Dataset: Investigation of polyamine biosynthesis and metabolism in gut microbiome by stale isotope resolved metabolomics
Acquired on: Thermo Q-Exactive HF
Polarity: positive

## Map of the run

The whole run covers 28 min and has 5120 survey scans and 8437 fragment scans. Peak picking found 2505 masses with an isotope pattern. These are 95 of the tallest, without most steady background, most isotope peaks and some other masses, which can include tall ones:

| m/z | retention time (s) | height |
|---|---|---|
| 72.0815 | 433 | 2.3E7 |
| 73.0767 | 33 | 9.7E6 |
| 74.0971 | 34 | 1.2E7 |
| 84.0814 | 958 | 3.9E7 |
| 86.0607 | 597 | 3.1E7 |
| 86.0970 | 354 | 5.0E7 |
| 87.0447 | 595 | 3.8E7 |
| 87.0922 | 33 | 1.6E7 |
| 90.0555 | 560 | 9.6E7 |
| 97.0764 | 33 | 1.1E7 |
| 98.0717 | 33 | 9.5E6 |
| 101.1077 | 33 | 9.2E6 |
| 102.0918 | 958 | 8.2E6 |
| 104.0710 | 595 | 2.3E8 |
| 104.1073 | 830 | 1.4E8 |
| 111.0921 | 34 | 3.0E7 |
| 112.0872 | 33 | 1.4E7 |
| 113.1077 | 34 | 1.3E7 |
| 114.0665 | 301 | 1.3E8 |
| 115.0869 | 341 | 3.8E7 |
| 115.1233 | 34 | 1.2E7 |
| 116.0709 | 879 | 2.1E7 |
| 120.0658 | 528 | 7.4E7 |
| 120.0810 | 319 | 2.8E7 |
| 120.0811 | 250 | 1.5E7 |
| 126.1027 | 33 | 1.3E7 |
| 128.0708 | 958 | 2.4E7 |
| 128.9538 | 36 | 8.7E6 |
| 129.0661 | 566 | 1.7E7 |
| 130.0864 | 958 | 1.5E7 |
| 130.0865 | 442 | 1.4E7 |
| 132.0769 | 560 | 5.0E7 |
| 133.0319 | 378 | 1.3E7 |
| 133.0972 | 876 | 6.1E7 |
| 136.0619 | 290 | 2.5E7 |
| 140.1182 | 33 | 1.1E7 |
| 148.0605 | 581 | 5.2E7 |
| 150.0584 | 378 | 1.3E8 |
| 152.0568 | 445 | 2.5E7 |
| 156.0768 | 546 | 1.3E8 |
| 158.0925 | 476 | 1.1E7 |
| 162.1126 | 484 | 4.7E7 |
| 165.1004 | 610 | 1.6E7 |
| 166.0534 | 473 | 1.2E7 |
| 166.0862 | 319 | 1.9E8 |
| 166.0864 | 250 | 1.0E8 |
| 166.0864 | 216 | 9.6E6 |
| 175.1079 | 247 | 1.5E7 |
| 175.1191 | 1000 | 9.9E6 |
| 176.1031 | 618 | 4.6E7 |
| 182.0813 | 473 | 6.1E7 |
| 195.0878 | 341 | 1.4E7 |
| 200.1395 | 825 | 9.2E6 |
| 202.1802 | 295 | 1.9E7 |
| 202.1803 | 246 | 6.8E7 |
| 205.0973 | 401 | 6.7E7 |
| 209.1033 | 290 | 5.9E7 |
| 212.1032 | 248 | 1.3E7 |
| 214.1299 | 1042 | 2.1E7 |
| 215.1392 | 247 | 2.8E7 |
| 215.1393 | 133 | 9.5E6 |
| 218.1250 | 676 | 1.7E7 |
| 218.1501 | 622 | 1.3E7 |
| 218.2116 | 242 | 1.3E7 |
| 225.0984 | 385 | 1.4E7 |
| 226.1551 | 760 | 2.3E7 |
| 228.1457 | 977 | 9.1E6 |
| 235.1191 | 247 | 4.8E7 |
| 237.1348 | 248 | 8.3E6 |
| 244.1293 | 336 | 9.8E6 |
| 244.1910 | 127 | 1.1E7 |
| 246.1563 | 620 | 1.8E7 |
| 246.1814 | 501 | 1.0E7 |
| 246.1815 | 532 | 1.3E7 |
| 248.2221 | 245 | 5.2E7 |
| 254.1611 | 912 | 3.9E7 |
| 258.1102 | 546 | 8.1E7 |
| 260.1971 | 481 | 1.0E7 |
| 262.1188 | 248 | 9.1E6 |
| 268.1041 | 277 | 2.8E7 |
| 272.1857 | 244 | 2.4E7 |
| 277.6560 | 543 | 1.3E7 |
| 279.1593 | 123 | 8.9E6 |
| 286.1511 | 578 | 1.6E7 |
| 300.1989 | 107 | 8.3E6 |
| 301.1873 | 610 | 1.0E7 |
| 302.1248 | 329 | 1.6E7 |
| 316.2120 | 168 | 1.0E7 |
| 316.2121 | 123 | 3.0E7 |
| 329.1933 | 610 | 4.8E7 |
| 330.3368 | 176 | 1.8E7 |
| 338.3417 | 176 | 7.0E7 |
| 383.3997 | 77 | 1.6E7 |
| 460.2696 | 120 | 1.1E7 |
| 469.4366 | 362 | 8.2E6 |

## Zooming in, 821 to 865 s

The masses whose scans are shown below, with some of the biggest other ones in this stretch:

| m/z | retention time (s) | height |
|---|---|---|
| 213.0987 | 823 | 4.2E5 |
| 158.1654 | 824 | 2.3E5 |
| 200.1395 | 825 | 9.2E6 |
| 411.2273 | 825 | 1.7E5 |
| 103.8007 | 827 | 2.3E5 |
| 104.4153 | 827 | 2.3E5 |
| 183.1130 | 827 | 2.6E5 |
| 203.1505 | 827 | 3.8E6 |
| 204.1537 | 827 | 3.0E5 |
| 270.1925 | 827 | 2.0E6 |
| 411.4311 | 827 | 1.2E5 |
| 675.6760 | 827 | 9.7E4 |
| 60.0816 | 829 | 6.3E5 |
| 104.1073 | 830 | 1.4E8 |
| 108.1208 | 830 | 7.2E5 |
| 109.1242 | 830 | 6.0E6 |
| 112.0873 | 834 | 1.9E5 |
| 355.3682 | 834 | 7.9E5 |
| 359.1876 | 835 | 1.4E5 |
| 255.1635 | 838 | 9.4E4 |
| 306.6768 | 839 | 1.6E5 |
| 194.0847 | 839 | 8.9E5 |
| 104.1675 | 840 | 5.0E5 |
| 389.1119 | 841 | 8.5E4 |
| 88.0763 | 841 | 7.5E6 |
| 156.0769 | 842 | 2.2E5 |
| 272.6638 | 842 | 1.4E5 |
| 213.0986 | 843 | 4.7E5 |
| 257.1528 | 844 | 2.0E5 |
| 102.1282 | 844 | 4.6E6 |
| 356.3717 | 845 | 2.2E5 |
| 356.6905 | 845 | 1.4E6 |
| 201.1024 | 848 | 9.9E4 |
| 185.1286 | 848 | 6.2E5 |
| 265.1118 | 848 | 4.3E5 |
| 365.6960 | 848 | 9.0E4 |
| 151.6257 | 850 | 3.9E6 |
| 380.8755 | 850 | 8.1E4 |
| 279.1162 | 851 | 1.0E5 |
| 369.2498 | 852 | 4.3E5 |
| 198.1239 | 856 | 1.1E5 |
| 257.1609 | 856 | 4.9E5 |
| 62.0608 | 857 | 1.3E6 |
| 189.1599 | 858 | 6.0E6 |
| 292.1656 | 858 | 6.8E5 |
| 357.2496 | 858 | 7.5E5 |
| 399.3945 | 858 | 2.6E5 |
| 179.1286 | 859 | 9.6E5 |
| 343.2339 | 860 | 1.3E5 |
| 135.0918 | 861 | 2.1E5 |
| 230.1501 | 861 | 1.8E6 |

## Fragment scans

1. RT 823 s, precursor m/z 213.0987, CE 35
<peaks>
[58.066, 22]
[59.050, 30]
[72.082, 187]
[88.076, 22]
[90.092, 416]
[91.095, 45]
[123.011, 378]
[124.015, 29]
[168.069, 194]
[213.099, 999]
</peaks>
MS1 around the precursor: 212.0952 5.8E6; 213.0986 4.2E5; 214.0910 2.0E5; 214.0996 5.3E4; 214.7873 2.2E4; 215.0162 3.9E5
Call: Composition C7H18NO4S+; not identified further. (p = 0.98) Likely class: Organic sulfonic acids and derivatives. The selected precursor is its M+1 isotope peak.

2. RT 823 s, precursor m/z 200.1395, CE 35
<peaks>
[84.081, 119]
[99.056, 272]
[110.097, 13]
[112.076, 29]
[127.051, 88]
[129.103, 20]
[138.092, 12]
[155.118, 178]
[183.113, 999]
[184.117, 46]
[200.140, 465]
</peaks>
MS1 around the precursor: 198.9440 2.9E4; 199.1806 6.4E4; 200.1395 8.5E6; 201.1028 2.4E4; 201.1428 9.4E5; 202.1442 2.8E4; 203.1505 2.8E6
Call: Composition C9H18N3O2+; not identified further. (p = 1.00).
Peaks: 84.081 C5H10N+; 99.056 C4H7N2O+; 127.051 C5H7N2O2+; 155.118 C8H15N2O+; 183.113 C9H15N2O2+; 200.140 C9H18N3O2+ (precursor)
Structure candidates for C9H17N3O2 [M+H]+, most likely first: 0.42 3-(4-aminobutyl)-6-methylpiperazine-2,5-dione, CC1NC(=O)C(CCCCN)NC1=O; 0.58 not listed

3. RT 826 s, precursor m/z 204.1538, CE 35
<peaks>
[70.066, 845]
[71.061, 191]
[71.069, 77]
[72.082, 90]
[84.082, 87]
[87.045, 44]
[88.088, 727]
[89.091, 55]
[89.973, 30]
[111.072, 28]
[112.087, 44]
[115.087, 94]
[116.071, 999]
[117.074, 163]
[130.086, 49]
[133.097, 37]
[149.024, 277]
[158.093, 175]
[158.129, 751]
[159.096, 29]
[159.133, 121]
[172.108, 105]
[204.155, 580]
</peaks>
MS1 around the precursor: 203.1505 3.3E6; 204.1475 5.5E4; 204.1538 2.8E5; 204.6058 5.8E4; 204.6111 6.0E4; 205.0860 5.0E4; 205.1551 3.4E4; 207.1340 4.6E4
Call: Tentatively Symmetric dimethylarginine, CN=C(NC)NCCCC(N)C(=O)O or a related isomer (C8H18N4O2, [M+H]+). (p = 0.65) Likely class: Carboxylic acids and derivatives. The selected precursor is its M+1 isotope peak.

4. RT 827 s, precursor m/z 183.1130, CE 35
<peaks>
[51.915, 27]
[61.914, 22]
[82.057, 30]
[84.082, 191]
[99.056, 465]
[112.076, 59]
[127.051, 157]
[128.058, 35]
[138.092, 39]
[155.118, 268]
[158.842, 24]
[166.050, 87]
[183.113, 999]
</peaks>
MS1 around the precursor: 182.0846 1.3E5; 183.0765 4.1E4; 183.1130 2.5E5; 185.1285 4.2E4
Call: Composition C9H15N2O2+; not identified further. Possibly formed in the source. (p = 0.96).
Peaks: 84.082 C5H10N+; 99.056 C4H7N2O+; 112.076 C6H10NO+; 127.051 C5H7N2O2+; 138.092 C8H12NO+; 155.118 C8H15N2O+; 183.113 C9H15N2O2+ (precursor)

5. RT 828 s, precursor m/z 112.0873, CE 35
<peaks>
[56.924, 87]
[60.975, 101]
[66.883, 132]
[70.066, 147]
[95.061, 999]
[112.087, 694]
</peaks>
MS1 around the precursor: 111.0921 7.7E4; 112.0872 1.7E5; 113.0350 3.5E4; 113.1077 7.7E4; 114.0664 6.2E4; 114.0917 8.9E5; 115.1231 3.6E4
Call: Likely formula C5H9N3 ([M+H]+, ion C5H10N3+). (p = 0.83).
Peaks: 70.066 C4H8N+; 95.061 C5H7N2+; 112.087 C5H10N3+ (precursor)
Structure candidates for C5H9N3 [M+H]+, most likely first: 0.34 Betazole, NCCc1ccn[nH]1; 0.66 not listed

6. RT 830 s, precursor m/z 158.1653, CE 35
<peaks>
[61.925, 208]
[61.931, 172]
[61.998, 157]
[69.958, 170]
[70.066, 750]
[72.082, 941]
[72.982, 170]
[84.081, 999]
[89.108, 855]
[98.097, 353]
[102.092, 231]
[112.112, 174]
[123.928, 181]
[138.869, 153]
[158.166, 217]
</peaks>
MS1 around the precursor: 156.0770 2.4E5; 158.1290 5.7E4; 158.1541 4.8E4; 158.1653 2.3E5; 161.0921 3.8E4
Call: Likely formula C8H19N3 ([M+H]+, ion C8H20N3+). (p = 0.91). Likely class: Organonitrogen compounds.
Peaks: 70.066 C4H8N+; 72.082 C4H10N+; 84.081 C5H10N+; 89.108 C4H13N2+; 98.097 C6H12N+; 112.112 C7H14N+; 158.166 C8H20N3+ (precursor)
Structure candidates for C8H19N3 [M+H]+, most likely first: 0.15 NCC=CCNCCCCN (in silico); 0.03 CNCCCNCC=CCN (in silico); 0.82 not listed

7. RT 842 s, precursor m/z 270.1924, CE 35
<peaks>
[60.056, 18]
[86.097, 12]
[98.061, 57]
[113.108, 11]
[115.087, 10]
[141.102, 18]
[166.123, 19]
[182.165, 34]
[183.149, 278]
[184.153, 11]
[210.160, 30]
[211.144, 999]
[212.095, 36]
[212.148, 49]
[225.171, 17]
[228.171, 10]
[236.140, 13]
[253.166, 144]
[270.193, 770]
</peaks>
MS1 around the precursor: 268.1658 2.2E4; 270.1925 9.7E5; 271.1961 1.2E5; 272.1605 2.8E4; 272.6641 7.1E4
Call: Tentatively cyclo(L-Leu-Arg), CC(C)CC1NC(=O)C(CCCNC(=N)N)NC1=O or a related isomer (C12H23N5O2, [M+H]+). (p = 0.51). Likely class: Carboxylic acids and derivatives.
Peaks: 98.061 C5H8NO+; 183.149 C10H19N2O+; 211.144 C11H19N2O2+; 253.166 C12H21N4O2+; 270.193 C12H24N5O2+ (precursor)
Structure candidates for C12H23N5O2 [M+H]+, most likely first: 0.36 cyclo(L-Leu-Arg), CC(C)CC1NC(=O)C(CCCNC(=N)N)NC1=O; 0.08 CCC(C)C1NC(=O)C(CCCNC(=N)N)NC1=O (in silico); 0.56 not listed

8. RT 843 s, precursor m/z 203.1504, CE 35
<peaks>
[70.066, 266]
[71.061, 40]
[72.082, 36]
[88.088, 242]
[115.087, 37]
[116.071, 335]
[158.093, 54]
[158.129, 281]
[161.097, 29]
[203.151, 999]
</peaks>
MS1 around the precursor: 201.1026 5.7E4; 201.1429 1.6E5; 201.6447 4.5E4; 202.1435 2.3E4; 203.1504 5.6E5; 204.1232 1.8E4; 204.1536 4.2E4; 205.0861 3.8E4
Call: Tentatively Symmetric dimethylarginine, CN=C(NC)NCCCC(N)C(=O)O (C8H18N4O2, [M+H]+). (p = 0.53). Likely class: Carboxylic acids and derivatives.
Peaks: 70.066 C4H8N+; 71.061 C3H7N2+; 72.082 C4H10N+; 88.088 C3H10N3+; 115.087 C5H11N2O+; 116.071 C5H10NO2+; 158.093 C6H12N3O2+; 158.129 C7H16N3O+; 203.151 C8H19N4O2+ (precursor)
Structure candidates for C8H18N4O2 [M+H]+, most likely first: 0.53 Symmetric dimethylarginine, CN=C(NC)NCCCC(N)C(=O)O; 0.12 N,N-dimethylarginine, [H]N=C(NCCCC(N)C(=O)O)N(C)C; 0.35 not listed

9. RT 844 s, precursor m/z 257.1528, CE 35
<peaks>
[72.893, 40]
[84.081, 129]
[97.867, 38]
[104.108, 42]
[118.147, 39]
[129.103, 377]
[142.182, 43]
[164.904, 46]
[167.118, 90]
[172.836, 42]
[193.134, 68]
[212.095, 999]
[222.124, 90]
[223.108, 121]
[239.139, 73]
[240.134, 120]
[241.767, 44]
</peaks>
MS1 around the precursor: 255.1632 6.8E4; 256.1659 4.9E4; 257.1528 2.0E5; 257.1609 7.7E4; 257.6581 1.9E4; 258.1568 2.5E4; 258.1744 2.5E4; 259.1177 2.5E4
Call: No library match. No formula scored well. Precursor loses C2H7N to 212.095. Low-mass fragments fit 84.081 C5H10N+.

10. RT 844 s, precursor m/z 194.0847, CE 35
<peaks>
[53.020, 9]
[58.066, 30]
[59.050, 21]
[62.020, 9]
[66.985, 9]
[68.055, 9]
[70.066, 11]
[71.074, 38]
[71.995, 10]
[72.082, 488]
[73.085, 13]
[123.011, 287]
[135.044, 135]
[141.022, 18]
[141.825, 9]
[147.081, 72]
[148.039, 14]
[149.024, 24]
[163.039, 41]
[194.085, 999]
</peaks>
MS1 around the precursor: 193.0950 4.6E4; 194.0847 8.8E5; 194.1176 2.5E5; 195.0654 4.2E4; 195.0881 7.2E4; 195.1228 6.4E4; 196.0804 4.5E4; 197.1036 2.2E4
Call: Tentatively 3-[2-hydroxypropyl(methyl)amino]propane-1-sulfonic acid, CC(O)CN(C)CCCS(=O)(=O)O or a related isomer (C7H17NO4S, [M+H-H2O]+). (p = 0.50).
Peaks: 58.066 C3H8N+; 59.050 C3H7O+; 72.082 C4H10N+; 123.011 C3H7O3S+; 194.085 C7H16NO3S+ (precursor)
Structure candidates for C7H17NO4S [M+H-H2O]+, most likely first: 0.27 3-[2-hydroxypropyl(methyl)amino]propane-1-sulfonic acid, CC(O)CN(C)CCCS(=O)(=O)O; 0.03 C[N+](C)(CCO)CCCS(=O)(=O)[O-]; 0.70 not listed

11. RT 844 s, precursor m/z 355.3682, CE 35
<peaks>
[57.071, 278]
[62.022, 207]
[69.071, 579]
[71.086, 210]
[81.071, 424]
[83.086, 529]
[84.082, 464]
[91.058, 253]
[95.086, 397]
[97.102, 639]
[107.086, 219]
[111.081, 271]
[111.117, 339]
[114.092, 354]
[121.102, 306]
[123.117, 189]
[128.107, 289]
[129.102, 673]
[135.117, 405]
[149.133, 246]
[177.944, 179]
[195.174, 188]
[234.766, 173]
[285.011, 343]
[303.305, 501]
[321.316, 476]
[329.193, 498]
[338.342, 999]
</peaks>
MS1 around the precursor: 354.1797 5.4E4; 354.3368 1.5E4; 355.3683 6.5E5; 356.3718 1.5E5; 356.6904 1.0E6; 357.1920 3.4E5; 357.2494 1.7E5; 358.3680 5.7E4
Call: A weak lead: FA 22:1 amide, C22H43NO, [M+NH4]+. (p = 0.81).
Peaks: 57.071 C4H9+; 69.071 C5H9+; 71.086 C5H11+; 81.071 C6H9+; 83.086 C6H11+; 84.082 C5H10N+; 95.086 C7H11+; 97.102 C7H13+; 107.086 C8H11+; 111.081 C7H11O+; 111.117 C8H15+; 114.092 C6H12NO+; 121.102 C9H13+; 123.117 C9H15+; 128.107 C7H14NO+; 129.102 C6H13N2O+; 135.117 C10H15+; 149.133 C11H17+; 195.174 C13H23O+; 338.342 C22H44NO+

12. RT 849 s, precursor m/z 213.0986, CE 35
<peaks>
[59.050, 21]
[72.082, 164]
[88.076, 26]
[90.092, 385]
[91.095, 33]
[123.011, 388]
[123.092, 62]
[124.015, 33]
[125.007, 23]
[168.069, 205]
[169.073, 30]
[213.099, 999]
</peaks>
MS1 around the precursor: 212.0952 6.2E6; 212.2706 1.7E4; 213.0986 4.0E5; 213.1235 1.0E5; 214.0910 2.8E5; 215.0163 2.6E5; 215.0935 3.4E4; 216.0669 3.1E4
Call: Composition C7H18NO4S+; not identified further. (p = 0.98) Likely class: Organic sulfonic acids and derivatives. The selected precursor is its M+1 isotope peak.

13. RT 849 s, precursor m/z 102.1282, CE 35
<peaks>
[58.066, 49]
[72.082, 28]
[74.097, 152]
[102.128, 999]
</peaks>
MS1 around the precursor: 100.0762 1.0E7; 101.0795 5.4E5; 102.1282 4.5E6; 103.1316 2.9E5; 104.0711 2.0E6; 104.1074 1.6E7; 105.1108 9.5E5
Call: Tentatively Triethylamine, CCN(CC)CC (C6H15N, [M+H]+). (p = 0.55). Likely class: Organonitrogen compounds.
Peaks: 58.066 C3H8N+; 72.082 C4H10N+; 74.097 C4H12N+; 102.128 C6H16N+ (precursor)
Structure candidates for C6H15N [M+H]+, most likely first: 0.55 Triethylamine, CCN(CC)CC; 0.45 not listed

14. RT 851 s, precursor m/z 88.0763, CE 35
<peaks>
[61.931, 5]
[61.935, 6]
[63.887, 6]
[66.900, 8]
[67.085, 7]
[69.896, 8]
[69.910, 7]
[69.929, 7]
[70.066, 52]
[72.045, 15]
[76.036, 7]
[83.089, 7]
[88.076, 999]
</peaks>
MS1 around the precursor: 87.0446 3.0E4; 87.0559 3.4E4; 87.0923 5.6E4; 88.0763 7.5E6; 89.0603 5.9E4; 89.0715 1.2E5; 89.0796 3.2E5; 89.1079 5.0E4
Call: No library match. No formula scored well. Precursor loses H2O to 70.066. Low-mass fragments fit 72.045 C3H6NO+, 70.066 C4H8N+.

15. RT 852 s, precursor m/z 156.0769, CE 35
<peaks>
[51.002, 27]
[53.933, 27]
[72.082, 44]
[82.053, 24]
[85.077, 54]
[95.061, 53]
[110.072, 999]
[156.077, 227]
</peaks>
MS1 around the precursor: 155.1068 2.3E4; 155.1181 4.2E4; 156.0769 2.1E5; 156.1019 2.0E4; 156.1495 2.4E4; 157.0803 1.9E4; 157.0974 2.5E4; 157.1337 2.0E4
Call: Tentatively histidine, NC(Cc1c[nH]cn1)C(=O)O (C6H9N3O2, [M+H]+). (p = 0.55). Likely class: Carboxylic acids and derivatives.
Peaks: 72.082 C4H10N+; 85.077 C4H9N2+; 95.061 C5H7N2+; 110.072 C5H8N3+; 156.077 C6H10N3O2+ (precursor)
Structure candidates for C6H9N3O2 [M+H]+, most likely first: 0.55 histidine, NC(Cc1c[nH]cn1)C(=O)O; 0.45 not listed

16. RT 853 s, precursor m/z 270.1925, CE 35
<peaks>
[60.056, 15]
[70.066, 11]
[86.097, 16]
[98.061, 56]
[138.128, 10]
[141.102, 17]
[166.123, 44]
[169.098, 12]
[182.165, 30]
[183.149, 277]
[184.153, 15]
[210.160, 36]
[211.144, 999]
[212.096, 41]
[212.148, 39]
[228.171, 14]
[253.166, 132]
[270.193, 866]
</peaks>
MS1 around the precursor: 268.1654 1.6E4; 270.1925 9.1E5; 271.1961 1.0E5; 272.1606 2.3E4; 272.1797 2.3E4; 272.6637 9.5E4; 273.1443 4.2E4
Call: Tentatively cyclo(L-Leu-Arg), CC(C)CC1NC(=O)C(CCCNC(=N)N)NC1=O or a related isomer (C12H23N5O2, [M+H]+). (p = 0.51). Likely class: Carboxylic acids and derivatives.
Peaks: 98.061 C5H8NO+; 166.123 C10H16NO+; 183.149 C10H19N2O+; 211.144 C11H19N2O2+; 253.166 C12H21N4O2+; 270.193 C12H24N5O2+ (precursor)
Structure candidates for C12H23N5O2 [M+H]+, most likely first: 0.36 cyclo(L-Leu-Arg), CC(C)CC1NC(=O)C(CCCNC(=N)N)NC1=O; 0.08 CCC(C)C1NC(=O)C(CCCNC(=N)N)NC1=O (in silico); 0.56 not listed

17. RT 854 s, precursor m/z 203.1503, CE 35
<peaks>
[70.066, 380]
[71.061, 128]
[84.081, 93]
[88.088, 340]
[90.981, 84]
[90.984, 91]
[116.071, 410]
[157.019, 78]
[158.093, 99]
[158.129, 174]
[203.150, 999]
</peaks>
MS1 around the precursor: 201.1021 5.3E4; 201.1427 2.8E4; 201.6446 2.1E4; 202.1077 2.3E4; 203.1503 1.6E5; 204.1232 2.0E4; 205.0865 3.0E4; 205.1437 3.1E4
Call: Tentatively Symmetric dimethylarginine, CN=C(NC)NCCCC(N)C(=O)O (C8H18N4O2, [M+H]+). (p = 0.51). Likely class: Carboxylic acids and derivatives.
Peaks: 70.066 C4H8N+; 71.061 C3H7N2+; 84.081 C5H10N+; 88.088 C3H10N3+; 116.071 C5H10NO2+; 158.093 C6H12N3O2+; 158.129 C7H16N3O+; 203.150 C8H19N4O2+ (precursor)
Structure candidates for C8H18N4O2 [M+H]+, most likely first: 0.51 Symmetric dimethylarginine, CN=C(NC)NCCCC(N)C(=O)O; 0.12 N,N-dimethylarginine, [H]N=C(NCCCC(N)C(=O)O)N(C)C; 0.37 not listed

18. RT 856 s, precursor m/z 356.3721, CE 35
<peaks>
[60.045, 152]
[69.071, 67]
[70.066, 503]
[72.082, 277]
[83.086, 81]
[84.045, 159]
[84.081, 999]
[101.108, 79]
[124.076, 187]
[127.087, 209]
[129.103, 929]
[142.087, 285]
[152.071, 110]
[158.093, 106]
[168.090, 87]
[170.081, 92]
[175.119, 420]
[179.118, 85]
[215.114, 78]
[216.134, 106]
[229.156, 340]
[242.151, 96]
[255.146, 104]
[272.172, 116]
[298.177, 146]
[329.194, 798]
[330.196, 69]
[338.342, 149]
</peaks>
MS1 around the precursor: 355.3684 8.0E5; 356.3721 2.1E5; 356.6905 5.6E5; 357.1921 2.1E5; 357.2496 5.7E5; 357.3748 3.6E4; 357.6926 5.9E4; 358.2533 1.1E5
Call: A weak lead: FA 22:1 amide, C22H43NO, [M+NH4]+. The selected precursor is its M+1 isotope peak. (p = 0.69) The spectrum may be mixed.

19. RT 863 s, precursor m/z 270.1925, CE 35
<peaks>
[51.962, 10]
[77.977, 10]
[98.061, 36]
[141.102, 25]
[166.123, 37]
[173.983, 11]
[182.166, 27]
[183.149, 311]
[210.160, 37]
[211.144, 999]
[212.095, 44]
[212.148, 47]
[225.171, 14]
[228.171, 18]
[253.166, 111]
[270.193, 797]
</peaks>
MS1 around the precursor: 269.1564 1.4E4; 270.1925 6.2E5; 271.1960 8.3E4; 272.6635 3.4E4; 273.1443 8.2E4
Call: Tentatively cyclo(L-Leu-Arg), CC(C)CC1NC(=O)C(CCCNC(=N)N)NC1=O or a related isomer (C12H23N5O2, [M+H]+). (p = 0.51). Likely class: Carboxylic acids and derivatives.
Peaks: 183.149 C10H19N2O+; 211.144 C11H19N2O2+; 253.166 C12H21N4O2+; 270.193 C12H24N5O2+ (precursor)
Structure candidates for C12H23N5O2 [M+H]+, most likely first: 0.36 cyclo(L-Leu-Arg), CC(C)CC1NC(=O)C(CCCNC(=N)N)NC1=O; 0.08 CCC(C)C1NC(=O)C(CCCNC(=N)N)NC1=O (in silico); 0.56 not listed

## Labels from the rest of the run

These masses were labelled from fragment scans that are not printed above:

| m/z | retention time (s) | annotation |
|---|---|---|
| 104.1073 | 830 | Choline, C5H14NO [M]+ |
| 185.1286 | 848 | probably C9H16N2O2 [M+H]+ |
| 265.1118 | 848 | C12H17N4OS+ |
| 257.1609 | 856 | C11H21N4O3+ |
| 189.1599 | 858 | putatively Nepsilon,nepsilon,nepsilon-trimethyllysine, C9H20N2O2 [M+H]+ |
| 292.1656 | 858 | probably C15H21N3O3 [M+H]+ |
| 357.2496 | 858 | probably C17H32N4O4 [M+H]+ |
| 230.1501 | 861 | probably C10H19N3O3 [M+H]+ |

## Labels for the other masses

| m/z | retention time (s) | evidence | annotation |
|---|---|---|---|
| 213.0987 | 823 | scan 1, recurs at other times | perhaps an isotope peak of C7H18NO4S+ (perhaps background, or a peak's tail) |
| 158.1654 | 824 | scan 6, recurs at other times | probably C8H19N3 [M+H]+ (perhaps background, or a peak's tail) |
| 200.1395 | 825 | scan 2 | C9H18N3O2+ |
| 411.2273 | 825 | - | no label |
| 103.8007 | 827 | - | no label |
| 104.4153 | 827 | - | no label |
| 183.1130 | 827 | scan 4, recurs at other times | C9H15N2O2+ (perhaps background, or a peak's tail) |
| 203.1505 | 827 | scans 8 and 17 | tentatively Symmetric dimethylarginine, C8H18N4O2 [M+H]+ |
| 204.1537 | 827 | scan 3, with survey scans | probably an isotope peak of 203.1505 |
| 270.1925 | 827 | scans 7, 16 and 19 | tentatively cyclo(L-Leu-Arg) or an isomer, C12H23N5O2 [M+H]+ |
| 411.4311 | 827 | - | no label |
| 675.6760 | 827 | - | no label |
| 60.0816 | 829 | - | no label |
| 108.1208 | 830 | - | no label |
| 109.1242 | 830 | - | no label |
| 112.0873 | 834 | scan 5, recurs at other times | probably C5H9N3 [M+H]+ (perhaps background, or a peak's tail) |
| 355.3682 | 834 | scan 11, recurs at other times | tentatively FA 22:1 amide, C22H43NO [M+NH4]+, usually a lab contaminant (perhaps background, or a peak's tail) |
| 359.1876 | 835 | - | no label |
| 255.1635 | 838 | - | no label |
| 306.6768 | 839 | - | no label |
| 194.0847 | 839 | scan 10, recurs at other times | tentatively 3-[2-hydroxypropyl(methyl)amino]propane-1-sulfonic acid or an isomer, C7H17NO4S [M+H-H2O]+, usually a lab contaminant (perhaps background, or a peak's tail) |
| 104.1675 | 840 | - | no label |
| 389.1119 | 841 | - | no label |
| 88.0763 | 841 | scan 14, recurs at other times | no label (perhaps background, or a peak's tail) |
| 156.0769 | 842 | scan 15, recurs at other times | tentatively histidine, C6H9N3O2 [M+H]+ (perhaps background, or a peak's tail) |
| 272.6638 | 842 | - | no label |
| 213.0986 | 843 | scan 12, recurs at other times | perhaps an isotope peak of C7H18NO4S+ (perhaps background, or a peak's tail) |
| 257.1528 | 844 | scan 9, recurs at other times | no label (perhaps background, or a peak's tail) |
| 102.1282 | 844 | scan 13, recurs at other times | tentatively Triethylamine, C6H15N [M+H]+, usually a lab contaminant (perhaps background, or a peak's tail) |
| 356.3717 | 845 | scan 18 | perhaps an isotope peak of C22H47N2O+ |
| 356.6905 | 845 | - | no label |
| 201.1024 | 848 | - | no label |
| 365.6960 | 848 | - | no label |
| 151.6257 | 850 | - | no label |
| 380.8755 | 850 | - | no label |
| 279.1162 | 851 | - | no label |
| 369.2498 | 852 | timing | probably [2M+H]+ of the molecule that gives 185.1286 (C9H16N2O2) |
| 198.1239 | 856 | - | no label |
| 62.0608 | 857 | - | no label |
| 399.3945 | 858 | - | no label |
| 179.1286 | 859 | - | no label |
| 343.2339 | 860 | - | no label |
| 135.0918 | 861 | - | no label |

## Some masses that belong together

- At 848 s, 2 masses probably come from one molecule, C9H16N2O2: 185.1286 [M+H]+ and 369.2498 [2M+H]+.